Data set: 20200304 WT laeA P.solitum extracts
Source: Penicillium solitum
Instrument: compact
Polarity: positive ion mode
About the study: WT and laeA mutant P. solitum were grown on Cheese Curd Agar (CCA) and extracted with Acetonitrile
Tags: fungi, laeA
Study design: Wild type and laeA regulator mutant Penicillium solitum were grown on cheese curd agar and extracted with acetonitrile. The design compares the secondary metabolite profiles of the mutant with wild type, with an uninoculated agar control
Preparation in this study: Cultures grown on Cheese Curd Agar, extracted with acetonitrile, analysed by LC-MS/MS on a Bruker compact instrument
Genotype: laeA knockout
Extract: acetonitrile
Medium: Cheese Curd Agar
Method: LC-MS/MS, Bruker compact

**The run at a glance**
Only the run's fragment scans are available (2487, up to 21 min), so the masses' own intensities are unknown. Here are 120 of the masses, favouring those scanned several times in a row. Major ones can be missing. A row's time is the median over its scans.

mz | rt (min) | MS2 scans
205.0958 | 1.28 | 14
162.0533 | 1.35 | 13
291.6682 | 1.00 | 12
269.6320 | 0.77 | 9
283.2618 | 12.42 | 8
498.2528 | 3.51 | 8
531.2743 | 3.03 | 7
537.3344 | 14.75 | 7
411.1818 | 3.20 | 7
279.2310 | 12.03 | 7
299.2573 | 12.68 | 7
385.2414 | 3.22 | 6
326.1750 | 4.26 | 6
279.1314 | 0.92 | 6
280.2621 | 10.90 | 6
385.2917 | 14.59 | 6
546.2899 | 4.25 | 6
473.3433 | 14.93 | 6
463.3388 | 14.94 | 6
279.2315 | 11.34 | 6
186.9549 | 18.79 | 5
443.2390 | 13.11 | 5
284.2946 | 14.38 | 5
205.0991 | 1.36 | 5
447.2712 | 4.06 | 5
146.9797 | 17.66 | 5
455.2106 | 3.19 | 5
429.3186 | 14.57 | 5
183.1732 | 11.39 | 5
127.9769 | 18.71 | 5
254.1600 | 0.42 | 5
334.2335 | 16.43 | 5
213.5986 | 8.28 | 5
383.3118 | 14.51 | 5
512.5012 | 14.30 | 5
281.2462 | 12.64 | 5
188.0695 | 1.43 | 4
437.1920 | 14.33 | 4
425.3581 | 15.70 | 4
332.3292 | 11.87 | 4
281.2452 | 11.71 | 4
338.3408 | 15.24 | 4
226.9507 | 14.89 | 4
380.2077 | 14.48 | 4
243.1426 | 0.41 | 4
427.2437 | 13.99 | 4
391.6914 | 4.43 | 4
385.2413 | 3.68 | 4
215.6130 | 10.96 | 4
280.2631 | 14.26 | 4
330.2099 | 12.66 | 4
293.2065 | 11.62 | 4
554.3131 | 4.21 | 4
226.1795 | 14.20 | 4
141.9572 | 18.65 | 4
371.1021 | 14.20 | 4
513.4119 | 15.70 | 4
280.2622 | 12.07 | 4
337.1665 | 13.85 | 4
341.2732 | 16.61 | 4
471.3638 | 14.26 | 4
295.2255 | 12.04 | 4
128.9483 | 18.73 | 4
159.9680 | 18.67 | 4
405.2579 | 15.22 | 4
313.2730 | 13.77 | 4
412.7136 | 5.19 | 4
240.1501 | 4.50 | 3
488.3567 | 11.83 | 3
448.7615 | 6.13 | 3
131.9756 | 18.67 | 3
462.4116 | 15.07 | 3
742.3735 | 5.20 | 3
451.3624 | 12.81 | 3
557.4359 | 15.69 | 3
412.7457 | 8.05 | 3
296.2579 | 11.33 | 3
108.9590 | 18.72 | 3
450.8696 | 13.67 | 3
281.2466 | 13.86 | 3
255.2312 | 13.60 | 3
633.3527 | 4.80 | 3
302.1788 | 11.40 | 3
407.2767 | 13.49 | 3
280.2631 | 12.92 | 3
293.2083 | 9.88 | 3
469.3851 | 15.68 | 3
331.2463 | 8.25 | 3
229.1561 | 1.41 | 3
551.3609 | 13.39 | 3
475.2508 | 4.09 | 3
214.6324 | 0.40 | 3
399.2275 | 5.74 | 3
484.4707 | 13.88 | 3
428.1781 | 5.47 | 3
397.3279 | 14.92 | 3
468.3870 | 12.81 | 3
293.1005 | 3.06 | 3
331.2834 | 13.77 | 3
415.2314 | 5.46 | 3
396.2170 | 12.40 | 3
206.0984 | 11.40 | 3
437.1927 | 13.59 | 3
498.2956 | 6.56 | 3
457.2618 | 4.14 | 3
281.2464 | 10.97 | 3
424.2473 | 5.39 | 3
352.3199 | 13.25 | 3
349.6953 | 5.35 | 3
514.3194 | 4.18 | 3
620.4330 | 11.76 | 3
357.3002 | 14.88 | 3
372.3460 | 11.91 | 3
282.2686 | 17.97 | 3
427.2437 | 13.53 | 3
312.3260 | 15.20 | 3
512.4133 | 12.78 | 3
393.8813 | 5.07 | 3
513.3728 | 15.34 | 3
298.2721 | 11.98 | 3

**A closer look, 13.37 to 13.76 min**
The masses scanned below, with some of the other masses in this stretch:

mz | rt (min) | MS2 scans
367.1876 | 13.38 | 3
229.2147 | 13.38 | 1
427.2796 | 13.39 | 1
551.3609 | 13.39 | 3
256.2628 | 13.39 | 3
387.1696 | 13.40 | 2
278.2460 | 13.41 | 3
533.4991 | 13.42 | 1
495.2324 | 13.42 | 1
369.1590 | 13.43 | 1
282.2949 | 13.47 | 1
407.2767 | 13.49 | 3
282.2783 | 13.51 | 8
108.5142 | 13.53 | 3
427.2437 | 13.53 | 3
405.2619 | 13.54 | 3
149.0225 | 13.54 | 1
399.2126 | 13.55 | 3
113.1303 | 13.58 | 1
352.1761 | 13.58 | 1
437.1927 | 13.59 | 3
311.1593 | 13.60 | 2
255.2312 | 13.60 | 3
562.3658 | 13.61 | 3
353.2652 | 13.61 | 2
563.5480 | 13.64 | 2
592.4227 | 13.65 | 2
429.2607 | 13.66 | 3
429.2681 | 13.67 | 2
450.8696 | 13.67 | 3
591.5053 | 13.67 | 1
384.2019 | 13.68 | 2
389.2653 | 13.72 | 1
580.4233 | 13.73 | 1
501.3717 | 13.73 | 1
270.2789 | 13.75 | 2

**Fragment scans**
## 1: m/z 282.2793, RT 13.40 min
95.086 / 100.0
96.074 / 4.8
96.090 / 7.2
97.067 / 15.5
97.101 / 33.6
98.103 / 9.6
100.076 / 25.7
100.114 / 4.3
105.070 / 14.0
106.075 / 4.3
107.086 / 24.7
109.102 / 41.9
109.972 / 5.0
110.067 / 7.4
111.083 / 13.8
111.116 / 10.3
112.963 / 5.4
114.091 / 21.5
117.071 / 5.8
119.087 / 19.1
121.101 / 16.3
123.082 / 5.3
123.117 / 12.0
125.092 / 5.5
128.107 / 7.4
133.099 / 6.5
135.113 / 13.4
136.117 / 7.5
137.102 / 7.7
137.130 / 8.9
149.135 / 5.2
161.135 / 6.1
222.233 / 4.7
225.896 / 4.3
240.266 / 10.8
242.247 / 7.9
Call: C18H36NO+; most likely C18H35NO as [M+H]+. No structure assigned.
Peak formulas, by exact mass: m/z 242.247 C15H32NO+ loss of C3H4; m/z 128.107 C7H14NO+ loss of C11H22; m/z 123.117 C9H15+ loss of C9H21NO; m/z 123.082 C8H11O+; m/z 121.101 C9H13+; m/z 119.087 C9H11+; m/z 114.091 C6H12NO+ loss of C12H24; m/z 111.116 C8H15+ loss of C10H21NO; m/z 109.102 C8H13+ loss of C10H23NO; m/z 107.086 C8H11+; m/z 105.070 C8H9+; m/z 100.076 C5H10NO+ loss of C13H26; m/z 97.101 C7H13+ loss of C11H23NO; m/z 97.067 C6H9O+ loss of C12H27N; m/z 95.086 C7H11+ loss of C11H25NO

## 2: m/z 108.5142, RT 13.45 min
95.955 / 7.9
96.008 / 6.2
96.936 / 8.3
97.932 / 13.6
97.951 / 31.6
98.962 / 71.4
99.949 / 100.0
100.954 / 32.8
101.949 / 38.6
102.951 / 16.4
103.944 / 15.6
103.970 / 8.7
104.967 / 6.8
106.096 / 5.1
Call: Likely inorganic or metal-containing ion.

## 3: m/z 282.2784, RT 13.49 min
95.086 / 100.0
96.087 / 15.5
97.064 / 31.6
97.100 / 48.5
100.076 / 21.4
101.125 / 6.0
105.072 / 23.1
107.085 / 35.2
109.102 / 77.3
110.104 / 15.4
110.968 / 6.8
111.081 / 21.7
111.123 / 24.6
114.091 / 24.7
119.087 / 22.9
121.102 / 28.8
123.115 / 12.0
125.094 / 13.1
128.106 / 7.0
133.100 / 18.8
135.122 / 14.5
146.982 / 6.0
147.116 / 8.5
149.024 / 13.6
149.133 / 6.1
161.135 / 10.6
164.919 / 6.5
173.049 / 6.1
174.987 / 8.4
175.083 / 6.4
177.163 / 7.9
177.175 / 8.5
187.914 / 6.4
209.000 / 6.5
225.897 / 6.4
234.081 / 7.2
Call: C18H36NO+; most likely C18H35NO as [M+H]+. No structure assigned.
Peak formulas, by exact mass: m/z 149.133 C11H17+; m/z 147.116 C11H15+; m/z 133.100 C10H13+; m/z 128.106 C7H14NO+ loss of C11H22; m/z 123.115 C9H15+ loss of C9H21NO; m/z 121.102 C9H13+; m/z 119.087 C9H11+; m/z 114.091 C6H12NO+ loss of C12H24; m/z 111.081 C7H11O+ loss of C11H25N; m/z 109.102 C8H13+ loss of C10H23NO; m/z 107.085 C8H11+; m/z 100.076 C5H10NO+ loss of C13H26; m/z 97.100 C7H13+ loss of C11H23NO; m/z 97.064 C6H9O+ loss of C12H27N; m/z 95.086 C7H11+ loss of C11H25NO

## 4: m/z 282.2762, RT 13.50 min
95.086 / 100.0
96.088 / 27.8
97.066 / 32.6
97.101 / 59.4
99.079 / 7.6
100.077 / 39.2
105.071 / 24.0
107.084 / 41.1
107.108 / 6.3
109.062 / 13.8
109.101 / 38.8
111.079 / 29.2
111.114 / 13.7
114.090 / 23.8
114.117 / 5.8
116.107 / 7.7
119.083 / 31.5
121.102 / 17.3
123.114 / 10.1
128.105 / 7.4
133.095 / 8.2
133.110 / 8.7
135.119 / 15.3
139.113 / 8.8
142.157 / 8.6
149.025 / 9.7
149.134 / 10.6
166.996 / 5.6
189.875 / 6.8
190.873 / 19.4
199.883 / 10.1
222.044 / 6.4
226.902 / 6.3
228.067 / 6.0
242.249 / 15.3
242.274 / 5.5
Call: C18H36NO+; most likely C18H35NO as [M+H]+. No structure assigned.
Peak formulas, by exact mass: m/z 242.249 C15H32NO+ loss of C3H4; m/z 149.134 C11H17+; m/z 142.157 C9H20N+ loss of C9H16O; m/z 139.113 C9H15O+ loss of C9H21N; m/z 135.119 C10H15+; m/z 121.102 C9H13+; m/z 116.107 C6H14NO+ loss of C12H22; m/z 114.090 C6H12NO+ loss of C12H24; m/z 111.079 C7H11O+ loss of C11H25N; m/z 109.101 C8H13+ loss of C10H23NO; m/z 107.084 C8H11+; m/z 105.071 C8H9+; m/z 100.077 C5H10NO+ loss of C13H26; m/z 99.079 C6H11O+ loss of C12H25N; m/z 97.101 C7H13+ loss of C11H23NO; m/z 97.066 C6H9O+ loss of C12H27N; m/z 95.086 C7H11+ loss of C11H25NO

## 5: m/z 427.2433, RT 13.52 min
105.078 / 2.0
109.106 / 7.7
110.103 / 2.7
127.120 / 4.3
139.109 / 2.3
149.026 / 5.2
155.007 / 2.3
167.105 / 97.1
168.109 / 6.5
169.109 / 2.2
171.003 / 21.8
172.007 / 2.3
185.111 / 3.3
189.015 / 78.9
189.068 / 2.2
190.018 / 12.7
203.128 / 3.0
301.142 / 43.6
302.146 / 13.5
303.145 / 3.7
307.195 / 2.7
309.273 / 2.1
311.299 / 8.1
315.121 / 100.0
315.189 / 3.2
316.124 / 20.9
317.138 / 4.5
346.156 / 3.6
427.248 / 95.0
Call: C24H36NaO5+; most likely C24H36O5 as [M+Na]+. No structure assigned.
Structure candidates for C24H36O5 [M+Na]+, most likely first: 0.08 CCCCC(CC)COC(=O)c1ccccc1C(=O)OCC(CC)CCC(C)=O (in silico); 0.05 2-O-octanoyl 1-O-octyl benzene-1,2-dicarboxylate, CCCCCCCCOC(=O)c1ccccc1C(=O)OC(=O)CCCCCCC; 0.87 none of these
Peak formulas, by exact mass: m/z 427.248 C24H36NaO5+ (precursor); m/z 315.121 C16H20NaO5+ loss of C8H16; m/z 189.015 C8H6NaO4+

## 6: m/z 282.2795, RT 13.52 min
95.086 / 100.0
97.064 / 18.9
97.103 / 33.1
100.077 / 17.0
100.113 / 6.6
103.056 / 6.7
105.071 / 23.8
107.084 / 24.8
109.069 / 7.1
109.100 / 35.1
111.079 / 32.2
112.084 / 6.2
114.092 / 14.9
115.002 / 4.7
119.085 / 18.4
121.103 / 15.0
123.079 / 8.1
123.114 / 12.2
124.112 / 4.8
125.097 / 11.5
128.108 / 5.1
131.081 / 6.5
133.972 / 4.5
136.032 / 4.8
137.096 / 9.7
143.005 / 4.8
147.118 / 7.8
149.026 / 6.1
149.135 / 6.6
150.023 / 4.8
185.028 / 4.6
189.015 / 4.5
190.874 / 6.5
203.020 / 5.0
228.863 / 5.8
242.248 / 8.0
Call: C18H36NO+; most likely C18H35NO as [M+H]+. No structure assigned.
Peak formulas, by exact mass: m/z 242.248 C15H32NO+ loss of C3H4; m/z 147.118 C11H15+; m/z 137.096 C9H13O+; m/z 128.108 C7H14NO+ loss of C11H22; m/z 125.097 C8H13O+ loss of C10H23N; m/z 124.112 C8H14N+ loss of C10H22O; m/z 123.079 C8H11O+; m/z 119.085 C9H11+; m/z 114.092 C6H12NO+ loss of C12H24; m/z 111.079 C7H11O+ loss of C11H25N; m/z 109.100 C8H13+ loss of C10H23NO; m/z 107.084 C8H11+; m/z 105.071 C8H9+; m/z 100.113 C6H14N+ loss of C12H22O; m/z 100.077 C5H10NO+ loss of C13H26; m/z 97.103 C7H13+ loss of C11H23NO; m/z 97.064 C6H9O+ loss of C12H27N; m/z 95.086 C7H11+ loss of C11H25NO

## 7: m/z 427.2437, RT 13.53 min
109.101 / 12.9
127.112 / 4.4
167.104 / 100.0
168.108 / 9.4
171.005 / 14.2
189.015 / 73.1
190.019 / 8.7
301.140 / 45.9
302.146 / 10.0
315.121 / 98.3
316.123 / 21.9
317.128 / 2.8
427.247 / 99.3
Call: C24H36NaO5+; most likely C24H36O5 as [M+Na]+. No structure assigned.
Structure candidates for C24H36O5 [M+Na]+, most likely first: 0.08 CCCCC(CC)COC(=O)c1ccccc1C(=O)OCC(CC)CCC(C)=O (in silico); 0.05 2-O-octanoyl 1-O-octyl benzene-1,2-dicarboxylate, CCCCCCCCOC(=O)c1ccccc1C(=O)OC(=O)CCCCCCC; 0.87 none of these
Peak formulas, by exact mass: m/z 427.247 C24H36NaO5+ (precursor); m/z 315.121 C16H20NaO5+ loss of C8H16; m/z 189.015 C8H6NaO4+; m/z 167.104 C8H16NaO2+; m/z 127.112 C8H15O+; m/z 109.101 C8H13+

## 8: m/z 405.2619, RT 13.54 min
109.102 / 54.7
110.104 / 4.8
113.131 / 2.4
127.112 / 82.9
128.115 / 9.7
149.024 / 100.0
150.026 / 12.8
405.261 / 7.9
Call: Elutes with scan 5, and together they fit one molecule, C24H36O5, as [M+Na]+ there and [M+H]+ here. That would make the ion C24H37O5+.
Peak formulas, by exact mass: m/z 405.261 C24H37O5+ (precursor); m/z 149.024 C8H5O3+; m/z 127.112 C8H15O+; m/z 109.102 C8H13+

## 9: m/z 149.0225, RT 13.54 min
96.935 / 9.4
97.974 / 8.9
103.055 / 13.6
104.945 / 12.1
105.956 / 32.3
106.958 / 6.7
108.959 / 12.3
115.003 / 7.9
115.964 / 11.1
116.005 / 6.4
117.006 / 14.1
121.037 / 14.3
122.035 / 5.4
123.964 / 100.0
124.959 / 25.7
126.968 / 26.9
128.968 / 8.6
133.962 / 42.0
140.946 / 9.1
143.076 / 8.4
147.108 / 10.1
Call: Ion formula probably C8H5O3+. May be an in-source fragment. Some main peaks are unassigned, so the spectrum may be mixed.

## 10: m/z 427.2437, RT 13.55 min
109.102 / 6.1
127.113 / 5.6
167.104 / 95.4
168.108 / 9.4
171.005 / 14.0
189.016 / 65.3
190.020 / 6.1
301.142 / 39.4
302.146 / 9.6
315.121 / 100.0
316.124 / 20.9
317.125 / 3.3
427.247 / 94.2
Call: C24H36NaO5+; most likely C24H36O5 as [M+Na]+. No structure assigned. Likely class: Benzene and substituted derivatives.
Structure candidates for C24H36O5 [M+Na]+, most likely first: 0.08 CCCCC(CC)COC(=O)c1ccccc1C(=O)OCC(CC)CCC(C)=O (in silico); 0.05 2-O-octanoyl 1-O-octyl benzene-1,2-dicarboxylate, CCCCCCCCOC(=O)c1ccccc1C(=O)OC(=O)CCCCCCC; 0.87 none of these
Peak formulas, by exact mass: m/z 427.247 C24H36NaO5+ (precursor); m/z 315.121 C16H20NaO5+ loss of C8H16; m/z 189.016 C8H6NaO4+; m/z 167.104 C8H16NaO2+; m/z 127.113 C8H15O+; m/z 109.102 C8H13+

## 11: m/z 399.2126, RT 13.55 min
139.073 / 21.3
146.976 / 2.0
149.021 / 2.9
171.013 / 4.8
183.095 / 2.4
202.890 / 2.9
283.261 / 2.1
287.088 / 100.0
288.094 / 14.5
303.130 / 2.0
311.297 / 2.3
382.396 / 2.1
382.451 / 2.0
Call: Composition C22H32NaO5+; not identified further. This scan alone may not settle the call.
Peak formulas, by exact mass: m/z 287.088 C14H16NaO5+ loss of C8H16; m/z 139.073 C6H12NaO2+

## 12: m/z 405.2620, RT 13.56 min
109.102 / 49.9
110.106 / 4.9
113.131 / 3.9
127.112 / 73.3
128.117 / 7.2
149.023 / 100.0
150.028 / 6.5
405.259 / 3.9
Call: Elutes with scan 5, and together they fit one molecule, C24H36O5, as [M+Na]+ there and [M+H]+ here. That would make the ion C24H37O5+.
Peak formulas, by exact mass: m/z 405.259 C24H37O5+ (precursor); m/z 149.023 C8H5O3+; m/z 127.112 C8H15O+; m/z 109.102 C8H13+

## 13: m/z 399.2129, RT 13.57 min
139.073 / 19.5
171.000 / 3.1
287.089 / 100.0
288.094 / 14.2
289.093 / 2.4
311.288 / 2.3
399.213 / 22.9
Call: Composition C22H32NaO5+; not identified further.
Peak formulas, by exact mass: m/z 399.213 C22H32NaO5+ (precursor); m/z 287.089 C14H16NaO5+ loss of C8H16; m/z 139.073 C6H12NaO2+

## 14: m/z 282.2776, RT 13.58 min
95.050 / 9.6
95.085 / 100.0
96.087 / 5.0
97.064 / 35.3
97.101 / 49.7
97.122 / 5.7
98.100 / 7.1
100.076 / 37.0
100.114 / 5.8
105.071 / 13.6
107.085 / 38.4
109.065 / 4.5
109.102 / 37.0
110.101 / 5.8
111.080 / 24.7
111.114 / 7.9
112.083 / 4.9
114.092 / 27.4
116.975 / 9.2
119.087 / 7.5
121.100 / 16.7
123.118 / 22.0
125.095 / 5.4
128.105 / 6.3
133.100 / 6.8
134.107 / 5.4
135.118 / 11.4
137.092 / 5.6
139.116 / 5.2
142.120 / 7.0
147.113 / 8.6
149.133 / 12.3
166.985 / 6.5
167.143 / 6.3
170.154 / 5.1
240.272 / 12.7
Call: C18H36NO+; most likely C18H35NO as [M+H]+. No structure assigned.
Peak formulas, by exact mass: m/z 170.154 C10H20NO+ loss of C8H16; m/z 167.143 C11H19O+ loss of C7H17N; m/z 149.133 C11H17+; m/z 135.118 C10H15+; m/z 133.100 C10H13+; m/z 128.105 C7H14NO+ loss of C11H22; m/z 125.095 C8H13O+ loss of C10H23N; m/z 123.118 C9H15+ loss of C9H21NO; m/z 121.100 C9H13+; m/z 119.087 C9H11+; m/z 114.092 C6H12NO+ loss of C12H24; m/z 111.080 C7H11O+ loss of C11H25N; m/z 109.102 C8H13+ loss of C10H23NO; m/z 109.065 C7H9O+; m/z 107.085 C8H11+; m/z 105.071 C8H9+; m/z 100.114 C6H14N+ loss of C12H22O; m/z 100.076 C5H10NO+ loss of C13H26; m/z 97.101 C7H13+ loss of C11H23NO; m/z 97.064 C6H9O+ loss of C12H27N; m/z 95.085 C7H11+ loss of C11H25NO; m/z 95.050 C6H7O+

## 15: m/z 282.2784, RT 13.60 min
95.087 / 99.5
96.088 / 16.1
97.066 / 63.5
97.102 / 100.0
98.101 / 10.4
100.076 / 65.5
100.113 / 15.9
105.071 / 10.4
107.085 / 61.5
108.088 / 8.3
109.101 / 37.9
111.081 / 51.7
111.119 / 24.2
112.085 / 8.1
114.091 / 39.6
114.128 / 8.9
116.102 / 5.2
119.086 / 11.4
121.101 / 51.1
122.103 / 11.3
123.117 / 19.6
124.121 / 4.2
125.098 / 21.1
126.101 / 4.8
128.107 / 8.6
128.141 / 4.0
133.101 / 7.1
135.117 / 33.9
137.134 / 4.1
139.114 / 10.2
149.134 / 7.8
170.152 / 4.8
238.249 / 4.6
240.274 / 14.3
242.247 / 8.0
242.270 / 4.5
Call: Composition C18H36NO+; not identified further.
Peak formulas, by exact mass: m/z 242.247 C15H32NO+ loss of C3H4; m/z 149.134 C11H17+; m/z 137.134 C10H17+ loss of C8H19NO; m/z 135.117 C10H15+; m/z 133.101 C10H13+; m/z 128.107 C7H14NO+ loss of C11H22; m/z 125.098 C8H13O+ loss of C10H23N; m/z 123.117 C9H15+ loss of C9H21NO; m/z 121.101 C9H13+; m/z 119.086 C9H11+; m/z 114.128 C7H16N+ loss of C11H20O; m/z 114.091 C6H12NO+ loss of C12H24; m/z 111.119 C8H15+ loss of C10H21NO; m/z 111.081 C7H11O+ loss of C11H25N; m/z 109.101 C8H13+ loss of C10H23NO; m/z 107.085 C8H11+; m/z 105.071 C8H9+; m/z 100.113 C6H14N+ loss of C12H22O; m/z 100.076 C5H10NO+ loss of C13H26; m/z 97.102 C7H13+ loss of C11H23NO; m/z 97.066 C6H9O+ loss of C12H27N; m/z 95.087 C7H11+ loss of C11H25NO

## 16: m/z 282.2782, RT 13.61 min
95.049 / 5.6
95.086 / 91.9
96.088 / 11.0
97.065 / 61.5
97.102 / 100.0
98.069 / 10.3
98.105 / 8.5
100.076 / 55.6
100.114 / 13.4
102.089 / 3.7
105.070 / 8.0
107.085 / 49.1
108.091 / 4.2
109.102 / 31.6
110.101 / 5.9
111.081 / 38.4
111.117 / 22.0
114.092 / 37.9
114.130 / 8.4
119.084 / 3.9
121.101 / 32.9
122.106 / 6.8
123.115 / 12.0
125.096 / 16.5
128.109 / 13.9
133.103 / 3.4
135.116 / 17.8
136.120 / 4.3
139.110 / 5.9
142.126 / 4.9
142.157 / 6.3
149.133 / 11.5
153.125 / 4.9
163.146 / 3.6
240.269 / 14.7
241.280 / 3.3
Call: Composition C18H36NO+; not identified further.
Peak formulas, by exact mass: m/z 240.269 C16H34N+ loss of C2H2O; m/z 149.133 C11H17+; m/z 139.110 C9H15O+ loss of C9H21N; m/z 135.116 C10H15+; m/z 128.109 C7H14NO+ loss of C11H22; m/z 125.096 C8H13O+ loss of C10H23N; m/z 121.101 C9H13+; m/z 114.092 C6H12NO+ loss of C12H24; m/z 111.117 C8H15+ loss of C10H21NO; m/z 111.081 C7H11O+ loss of C11H25N; m/z 109.102 C8H13+ loss of C10H23NO; m/z 107.085 C8H11+; m/z 105.070 C8H9+; m/z 100.114 C6H14N+ loss of C12H22O; m/z 100.076 C5H10NO+ loss of C13H26; m/z 97.102 C7H13+ loss of C11H23NO; m/z 97.065 C6H9O+ loss of C12H27N; m/z 95.086 C7H11+ loss of C11H25NO; m/z 95.049 C6H7O+

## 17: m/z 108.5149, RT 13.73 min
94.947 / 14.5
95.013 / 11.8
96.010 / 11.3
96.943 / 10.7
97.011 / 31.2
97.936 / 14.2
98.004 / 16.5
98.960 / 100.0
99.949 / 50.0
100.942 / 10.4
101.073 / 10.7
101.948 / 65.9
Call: Likely inorganic or metal-containing ion.

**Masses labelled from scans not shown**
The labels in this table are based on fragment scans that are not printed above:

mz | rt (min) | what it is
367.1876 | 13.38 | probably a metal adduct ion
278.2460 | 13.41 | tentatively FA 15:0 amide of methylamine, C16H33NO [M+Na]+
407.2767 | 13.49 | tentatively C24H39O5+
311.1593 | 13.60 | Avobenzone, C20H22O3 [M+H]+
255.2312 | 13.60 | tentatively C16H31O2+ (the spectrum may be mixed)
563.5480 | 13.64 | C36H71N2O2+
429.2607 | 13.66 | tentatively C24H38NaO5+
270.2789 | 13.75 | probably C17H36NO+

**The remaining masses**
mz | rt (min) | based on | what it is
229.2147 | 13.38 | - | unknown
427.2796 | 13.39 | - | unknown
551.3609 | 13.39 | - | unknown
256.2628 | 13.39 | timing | probably [M+H]+ of the molecule that gives 278.2460 (tentatively FA 15:0 amide of methylamine)
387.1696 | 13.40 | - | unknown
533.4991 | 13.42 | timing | probably [2M+Na]+ of the molecule that gives 278.2460 (tentatively FA 15:0 amide of methylamine)
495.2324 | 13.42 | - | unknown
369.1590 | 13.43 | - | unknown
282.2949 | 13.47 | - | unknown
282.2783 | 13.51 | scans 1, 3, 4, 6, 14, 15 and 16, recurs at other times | probably C18H35NO [M+H]+ (perhaps background, or a peak's tail)
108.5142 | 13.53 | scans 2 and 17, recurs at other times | probably an inorganic or metal-containing ion (perhaps background, or a peak's tail)
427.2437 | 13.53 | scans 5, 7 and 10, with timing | probably [M+Na]+ of the molecule that gives 405.2619 (C24H36O5)
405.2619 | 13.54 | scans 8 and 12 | probably C24H36O5 [M+H]+
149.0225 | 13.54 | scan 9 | tentatively C8H5O3+ (the spectrum may be mixed)
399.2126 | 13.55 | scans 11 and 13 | probably C22H32NaO5+
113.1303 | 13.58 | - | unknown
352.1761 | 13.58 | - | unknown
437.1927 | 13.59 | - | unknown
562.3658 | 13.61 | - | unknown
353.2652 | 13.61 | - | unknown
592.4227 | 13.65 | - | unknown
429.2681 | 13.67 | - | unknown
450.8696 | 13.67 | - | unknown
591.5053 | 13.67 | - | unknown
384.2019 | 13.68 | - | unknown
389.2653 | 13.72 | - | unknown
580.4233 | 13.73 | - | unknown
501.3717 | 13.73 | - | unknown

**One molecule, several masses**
- At 13.41 min, 3 masses probably come from one molecule, tentatively FA 15:0 amide of methylamine (C16H33NO): 278.2460 [M+Na]+, 256.2628 [M+H]+ and 533.4991 [2M+Na]+.
- At 13.54 min, 2 masses probably come from one molecule, C24H36O5: 405.2619 [M+H]+ and 427.2437 [M+Na]+.